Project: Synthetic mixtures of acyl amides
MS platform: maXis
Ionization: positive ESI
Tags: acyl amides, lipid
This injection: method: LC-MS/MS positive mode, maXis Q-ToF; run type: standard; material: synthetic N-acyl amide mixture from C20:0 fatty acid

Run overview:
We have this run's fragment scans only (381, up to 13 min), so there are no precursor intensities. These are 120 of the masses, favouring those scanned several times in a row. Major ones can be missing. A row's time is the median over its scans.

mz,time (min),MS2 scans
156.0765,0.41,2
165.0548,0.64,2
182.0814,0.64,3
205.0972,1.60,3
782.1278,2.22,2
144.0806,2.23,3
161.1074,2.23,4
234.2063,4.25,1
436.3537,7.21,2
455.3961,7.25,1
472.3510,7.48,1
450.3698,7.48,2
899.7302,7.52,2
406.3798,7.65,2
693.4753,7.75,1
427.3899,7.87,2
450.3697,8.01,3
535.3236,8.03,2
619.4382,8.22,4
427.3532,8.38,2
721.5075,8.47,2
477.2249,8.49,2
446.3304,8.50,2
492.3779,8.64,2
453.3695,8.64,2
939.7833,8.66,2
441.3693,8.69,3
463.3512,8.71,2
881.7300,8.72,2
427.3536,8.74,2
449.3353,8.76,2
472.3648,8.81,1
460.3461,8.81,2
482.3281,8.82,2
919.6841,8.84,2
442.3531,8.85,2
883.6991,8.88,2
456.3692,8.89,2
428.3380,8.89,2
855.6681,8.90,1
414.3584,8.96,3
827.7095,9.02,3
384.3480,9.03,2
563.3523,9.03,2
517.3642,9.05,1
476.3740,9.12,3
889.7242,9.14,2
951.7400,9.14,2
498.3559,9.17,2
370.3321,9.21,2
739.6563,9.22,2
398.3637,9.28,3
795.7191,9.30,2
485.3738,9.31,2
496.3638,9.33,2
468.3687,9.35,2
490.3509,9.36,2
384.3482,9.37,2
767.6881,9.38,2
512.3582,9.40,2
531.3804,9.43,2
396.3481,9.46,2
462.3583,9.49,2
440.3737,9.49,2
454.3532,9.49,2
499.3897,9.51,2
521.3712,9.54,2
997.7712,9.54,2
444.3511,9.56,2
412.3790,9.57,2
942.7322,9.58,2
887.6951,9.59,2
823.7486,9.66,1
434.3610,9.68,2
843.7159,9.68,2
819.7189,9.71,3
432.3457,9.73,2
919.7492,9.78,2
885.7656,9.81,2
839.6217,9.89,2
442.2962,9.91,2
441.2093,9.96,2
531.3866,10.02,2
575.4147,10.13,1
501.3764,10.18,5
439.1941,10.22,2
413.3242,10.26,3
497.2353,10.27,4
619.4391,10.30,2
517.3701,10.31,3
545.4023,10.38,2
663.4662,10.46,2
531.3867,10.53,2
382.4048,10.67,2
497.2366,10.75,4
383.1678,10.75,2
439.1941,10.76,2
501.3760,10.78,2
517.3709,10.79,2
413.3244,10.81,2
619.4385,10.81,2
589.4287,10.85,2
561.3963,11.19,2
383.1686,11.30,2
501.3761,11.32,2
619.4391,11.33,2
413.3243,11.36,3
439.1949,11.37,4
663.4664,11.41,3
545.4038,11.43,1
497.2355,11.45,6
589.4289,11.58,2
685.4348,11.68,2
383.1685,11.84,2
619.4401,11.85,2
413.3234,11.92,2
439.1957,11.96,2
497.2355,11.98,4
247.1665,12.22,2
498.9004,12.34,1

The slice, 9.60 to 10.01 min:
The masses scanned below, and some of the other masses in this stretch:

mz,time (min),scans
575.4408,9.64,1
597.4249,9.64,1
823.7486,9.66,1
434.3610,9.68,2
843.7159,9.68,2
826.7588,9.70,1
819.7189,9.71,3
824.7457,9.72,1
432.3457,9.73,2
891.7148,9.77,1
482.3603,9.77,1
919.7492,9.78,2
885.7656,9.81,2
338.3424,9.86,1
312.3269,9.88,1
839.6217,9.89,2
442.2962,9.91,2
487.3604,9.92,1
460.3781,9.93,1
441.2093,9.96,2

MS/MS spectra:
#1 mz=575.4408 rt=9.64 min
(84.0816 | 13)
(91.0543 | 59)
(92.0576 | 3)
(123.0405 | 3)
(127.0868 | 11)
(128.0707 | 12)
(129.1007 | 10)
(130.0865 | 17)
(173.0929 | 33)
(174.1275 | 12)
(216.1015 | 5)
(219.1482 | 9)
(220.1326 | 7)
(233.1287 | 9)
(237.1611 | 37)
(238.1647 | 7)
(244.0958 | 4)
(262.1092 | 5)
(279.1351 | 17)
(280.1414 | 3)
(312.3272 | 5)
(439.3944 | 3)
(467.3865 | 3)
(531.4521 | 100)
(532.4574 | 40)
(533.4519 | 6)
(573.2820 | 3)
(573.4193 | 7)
By mass alone: 174.1275 C12H16N+, 130.0865 C6H12NO2+, 128.0707 C6H10NO2+, 127.0868 C6H11N2O+, 91.0543 C7H7+. No confident formula. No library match.

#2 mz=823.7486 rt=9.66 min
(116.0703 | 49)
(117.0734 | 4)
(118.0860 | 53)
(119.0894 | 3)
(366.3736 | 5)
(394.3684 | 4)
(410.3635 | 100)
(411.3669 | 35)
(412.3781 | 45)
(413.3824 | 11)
By mass alone: 118.0860 C5H12NO2+, 116.0703 C5H10NO2+. No confident formula. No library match.

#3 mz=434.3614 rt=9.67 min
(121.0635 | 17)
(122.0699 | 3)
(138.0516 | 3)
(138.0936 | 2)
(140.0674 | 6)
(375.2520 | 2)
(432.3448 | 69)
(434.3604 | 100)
The ion is C25H49NNaO3+. Another ion of the same compound would help confirm this.

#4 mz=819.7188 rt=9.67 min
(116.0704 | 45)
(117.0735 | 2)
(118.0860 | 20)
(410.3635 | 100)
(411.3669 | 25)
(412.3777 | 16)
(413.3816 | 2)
Tentative composition C50H95N2O6+. Another ion of the same compound would help confirm this. (p = 0.57).
Fragment ions: m/z 412.3777 C25H50NO3+ | m/z 410.3635 C25H48NO3+ | m/z 118.0860 C5H12NO2+ | m/z 116.0704 C5H10NO2+

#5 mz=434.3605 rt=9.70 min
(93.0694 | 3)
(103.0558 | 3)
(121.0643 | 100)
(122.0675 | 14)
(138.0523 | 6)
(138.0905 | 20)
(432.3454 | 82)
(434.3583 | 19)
C25H49NNaO3+; most likely C25H49NO3 as [M+Na]+. No structure assigned. (p = 0.91). Class: Carboxylic acids and derivatives. Another ion of the same compound would help confirm this.
Fragment ions: m/z 434.3583 C25H49NNaO3+ (precursor) | m/z 138.0905 C8H12NO+ | m/z 138.0523 C5H9NNaO2+ | m/z 121.0643 C8H9O+

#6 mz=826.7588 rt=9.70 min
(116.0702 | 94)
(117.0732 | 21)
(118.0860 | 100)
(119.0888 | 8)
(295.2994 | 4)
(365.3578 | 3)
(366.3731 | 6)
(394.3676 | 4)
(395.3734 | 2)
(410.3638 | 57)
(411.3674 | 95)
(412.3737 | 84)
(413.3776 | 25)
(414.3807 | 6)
By mass alone: 118.0860 C5H12NO2+, 116.0702 C5H10NO2+. No confident formula. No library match.

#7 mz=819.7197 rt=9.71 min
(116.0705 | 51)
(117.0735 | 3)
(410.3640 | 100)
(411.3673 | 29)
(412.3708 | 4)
Tentative composition C50H95N2O6+. Another ion of the same compound would help confirm this. (p = 0.57).
Fragment ions: m/z 410.3640 C28H46N2+• | m/z 116.0705 C5H10NO2+

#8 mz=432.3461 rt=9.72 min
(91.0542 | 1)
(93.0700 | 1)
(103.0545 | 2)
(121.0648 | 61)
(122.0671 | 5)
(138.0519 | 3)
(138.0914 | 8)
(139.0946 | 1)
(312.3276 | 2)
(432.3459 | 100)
Tentative composition C25H47NNaO3+. Another ion of the same compound would help confirm this. (p = 0.84).
Fragment ions: m/z 432.3459 C25H47NNaO3+ (precursor) | m/z 138.0914 C8H12NO+ | m/z 138.0519 C5H9NNaO2+ | m/z 121.0648 C8H9O+

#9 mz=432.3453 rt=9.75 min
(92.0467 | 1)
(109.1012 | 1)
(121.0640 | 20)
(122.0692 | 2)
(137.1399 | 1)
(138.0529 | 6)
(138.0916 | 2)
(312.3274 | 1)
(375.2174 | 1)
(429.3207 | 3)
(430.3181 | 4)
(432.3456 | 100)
C25H47NNaO3+; most likely C25H47NO3 as [M+Na]+. No structure assigned. Another ion of the same compound would help confirm this. (p = 0.86).
Fragment ions: m/z 432.3456 C25H47NNaO3+ (precursor) | m/z 138.0916 C8H12NO+ | m/z 138.0529 C5H9NNaO2+ | m/z 121.0640 C8H9O+ | m/z 109.1012 C8H13+ | m/z 92.0467 C4H7NNa+

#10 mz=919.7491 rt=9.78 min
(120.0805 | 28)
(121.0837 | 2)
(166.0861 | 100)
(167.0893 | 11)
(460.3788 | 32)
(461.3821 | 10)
By mass alone: 166.0861 C9H12NO2+, 120.0805 C8H10N+. No confident formula. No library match.

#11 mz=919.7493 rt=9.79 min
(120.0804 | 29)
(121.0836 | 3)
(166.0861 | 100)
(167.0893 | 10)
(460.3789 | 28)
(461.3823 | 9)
By mass alone: 166.0861 C9H12NO2+, 120.0804 C8H10N+. No confident formula. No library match.

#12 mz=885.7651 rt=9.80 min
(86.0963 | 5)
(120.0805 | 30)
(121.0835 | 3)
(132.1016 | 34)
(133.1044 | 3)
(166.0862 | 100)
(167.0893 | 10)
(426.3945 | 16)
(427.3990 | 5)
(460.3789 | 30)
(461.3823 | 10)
By mass alone: 166.0862 C9H12NO2+, 132.1016 C6H14NO2+, 120.0805 C8H10N+, 86.0963 C5H12N+. No confident formula. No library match.

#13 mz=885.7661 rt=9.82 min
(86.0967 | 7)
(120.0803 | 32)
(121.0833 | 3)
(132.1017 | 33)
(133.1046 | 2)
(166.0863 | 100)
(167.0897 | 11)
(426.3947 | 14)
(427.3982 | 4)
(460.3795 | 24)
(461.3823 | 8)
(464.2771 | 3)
By mass alone: 166.0863 C9H12NO2+, 132.1017 C6H14NO2+, 120.0803 C8H10N+, 86.0967 C5H12N+. No confident formula. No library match.

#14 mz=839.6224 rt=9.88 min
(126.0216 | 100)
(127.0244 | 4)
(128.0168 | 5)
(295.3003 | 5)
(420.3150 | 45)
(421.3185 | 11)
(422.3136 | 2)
[2M+H]+ of C22H45NO4S; a weak lead is N-eicosanoyl-taurine, CCCCCCCCCCCCCCCCCCCC(=O)NCCS(=O)(=O)O or something close to it. Another ion of the same compound would help confirm this. (p = 0.60).
Fragment ions: m/z 420.3150 C25H44N2OS+• | m/z 128.0168 C5H6NOS+ | m/z 126.0216 C2H8NO3S+

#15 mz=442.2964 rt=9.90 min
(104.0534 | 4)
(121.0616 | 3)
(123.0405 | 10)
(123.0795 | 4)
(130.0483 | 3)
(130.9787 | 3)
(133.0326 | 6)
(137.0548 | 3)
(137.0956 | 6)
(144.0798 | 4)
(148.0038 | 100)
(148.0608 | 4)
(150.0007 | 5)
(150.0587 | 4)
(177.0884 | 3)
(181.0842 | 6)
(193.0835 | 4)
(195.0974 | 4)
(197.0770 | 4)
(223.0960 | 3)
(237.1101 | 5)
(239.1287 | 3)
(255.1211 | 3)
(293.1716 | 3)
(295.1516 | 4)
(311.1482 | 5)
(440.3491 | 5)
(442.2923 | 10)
Appears at about the same time as scan 14, and the two masses fit one molecule, C22H45NO4S, as [2M+H]+ there and [M+Na]+ here. [M+Na]+ of C22H45NO4S; probably N-eicosanoyl-taurine, CCCCCCCCCCCCCCCCCCCC(=O)NCCS(=O)(=O)O or a near isomer. (p = 0.76).
Structure candidates for C22H45NO4S [M+Na]+, most likely first: N-eicosanoyl-taurine, CCCCCCCCCCCCCCCCCCCC(=O)NCCS(=O)(=O)O (0.47) | something else (0.53)
Fragment ions: m/z 442.2923 C22H45NNaO4S+ (precursor) | m/z 148.0038 C2H7NNaO3S+ | m/z 144.0798 C10H10N+ | m/z 137.0956 C9H13O+ | m/z 123.0795 C8H11O+

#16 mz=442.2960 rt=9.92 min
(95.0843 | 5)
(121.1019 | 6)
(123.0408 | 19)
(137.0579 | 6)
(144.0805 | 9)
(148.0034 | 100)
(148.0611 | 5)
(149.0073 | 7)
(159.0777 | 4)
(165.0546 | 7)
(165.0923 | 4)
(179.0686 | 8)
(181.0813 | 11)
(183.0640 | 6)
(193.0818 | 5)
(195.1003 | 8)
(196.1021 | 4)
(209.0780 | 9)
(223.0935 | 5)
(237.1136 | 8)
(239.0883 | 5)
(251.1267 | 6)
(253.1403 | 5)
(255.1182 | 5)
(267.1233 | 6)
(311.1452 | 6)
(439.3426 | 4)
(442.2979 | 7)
Appears at about the same time as scan 14, and the two masses fit one molecule, C22H45NO4S, as [2M+H]+ there and [M+Na]+ here. [M+Na]+ of C22H45NO4S; probably N-eicosanoyl-taurine, CCCCCCCCCCCCCCCCCCCC(=O)NCCS(=O)(=O)O or a near isomer. This scan alone may not settle the call. (p = 0.71).
Structure candidates for C22H45NO4S [M+Na]+, most likely first: N-eicosanoyl-taurine, CCCCCCCCCCCCCCCCCCCC(=O)NCCS(=O)(=O)O (0.30) | something else (0.70)
Fragment ions: m/z 442.2979 C22H45NNaO4S+ (precursor) | m/z 253.1403 C12H22NaO4+ | m/z 195.1003 C11H15O3+ | m/z 148.0611 C5H10NO4+ | m/z 144.0805 C10H10N+ | m/z 137.0579 C6H10NaO2+ | m/z 121.1019 C9H13+

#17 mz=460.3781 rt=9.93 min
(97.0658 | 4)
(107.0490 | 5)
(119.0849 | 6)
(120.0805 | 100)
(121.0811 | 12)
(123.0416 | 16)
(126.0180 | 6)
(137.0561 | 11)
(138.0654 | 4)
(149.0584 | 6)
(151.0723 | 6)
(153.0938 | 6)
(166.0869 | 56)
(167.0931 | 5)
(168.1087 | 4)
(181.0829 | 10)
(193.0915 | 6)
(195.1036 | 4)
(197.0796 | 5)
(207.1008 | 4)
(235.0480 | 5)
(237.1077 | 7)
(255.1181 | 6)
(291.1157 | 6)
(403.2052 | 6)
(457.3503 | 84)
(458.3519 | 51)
By mass alone: 126.0180 C5H4NO3+, 120.0805 C8H10N+, 119.0849 C9H11+. No confident formula. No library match.

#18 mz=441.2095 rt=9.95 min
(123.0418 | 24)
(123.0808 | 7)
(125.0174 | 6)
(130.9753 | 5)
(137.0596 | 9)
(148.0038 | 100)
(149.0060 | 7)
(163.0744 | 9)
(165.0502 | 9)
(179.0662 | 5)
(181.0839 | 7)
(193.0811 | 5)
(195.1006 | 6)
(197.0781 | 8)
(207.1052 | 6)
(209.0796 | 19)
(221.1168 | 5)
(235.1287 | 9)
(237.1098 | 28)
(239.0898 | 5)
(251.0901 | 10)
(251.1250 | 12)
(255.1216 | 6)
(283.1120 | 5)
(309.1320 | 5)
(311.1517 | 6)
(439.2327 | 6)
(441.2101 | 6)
By mass alone: 137.0596 C8H9O2+, 123.0808 C8H11O+. No confident formula. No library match.

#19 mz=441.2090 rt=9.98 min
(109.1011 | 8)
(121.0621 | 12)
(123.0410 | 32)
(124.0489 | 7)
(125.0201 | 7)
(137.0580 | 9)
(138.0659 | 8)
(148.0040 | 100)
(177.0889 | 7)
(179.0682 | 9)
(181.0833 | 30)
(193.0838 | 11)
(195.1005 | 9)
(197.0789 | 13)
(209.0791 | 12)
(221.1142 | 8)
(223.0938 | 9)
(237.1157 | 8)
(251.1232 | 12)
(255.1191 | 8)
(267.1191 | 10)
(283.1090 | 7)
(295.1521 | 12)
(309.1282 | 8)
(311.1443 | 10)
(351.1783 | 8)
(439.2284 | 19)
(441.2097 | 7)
By mass alone: 138.0659 C6H8N3O+, 109.1011 C8H13+. No confident formula. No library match.

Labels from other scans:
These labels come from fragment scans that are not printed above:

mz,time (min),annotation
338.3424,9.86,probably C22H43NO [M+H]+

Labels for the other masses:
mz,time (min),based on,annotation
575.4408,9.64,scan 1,unknown
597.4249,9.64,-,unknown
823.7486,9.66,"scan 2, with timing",probably [2M+H]+ of the molecule that gives 434.3610 (C25H49NO3)
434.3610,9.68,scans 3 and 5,probably C25H49NO3 [M+Na]+
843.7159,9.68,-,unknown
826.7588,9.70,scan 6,unknown
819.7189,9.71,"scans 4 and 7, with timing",probably [2M+H]+ of the molecule that gives 432.3457 (C25H47NO3)
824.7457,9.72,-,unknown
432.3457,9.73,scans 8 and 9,probably C25H47NO3 [M+Na]+
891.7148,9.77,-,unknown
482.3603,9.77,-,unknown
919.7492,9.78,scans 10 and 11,unknown
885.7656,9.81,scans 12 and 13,unknown
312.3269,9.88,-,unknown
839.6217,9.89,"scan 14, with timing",probably [2M+H]+ of the molecule that gives 442.2962 (likely N-eicosanoyl-taurine or an isomer)
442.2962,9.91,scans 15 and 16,"likely N-eicosanoyl-taurine or an isomer, C22H45NO4S [M+Na]+"
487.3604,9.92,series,"probably an ethoxylated polymer, one of a series with steps of C2H4O"
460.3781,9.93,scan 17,unknown
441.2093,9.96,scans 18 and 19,unknown

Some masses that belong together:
- At 9.68 min, 2 masses probably come from one molecule, C25H49NO3: 434.3610 [M+Na]+ and 823.7486 [2M+H]+.
- At 9.73 min, 2 masses probably come from one molecule, C25H47NO3: 432.3457 [M+Na]+ and 819.7189 [2M+H]+.
- At 9.91 min, 2 masses probably come from one molecule, likely N-eicosanoyl-taurine or an isomer (C22H45NO4S): 442.2962 [M+Na]+ and 839.6217 [2M+H]+.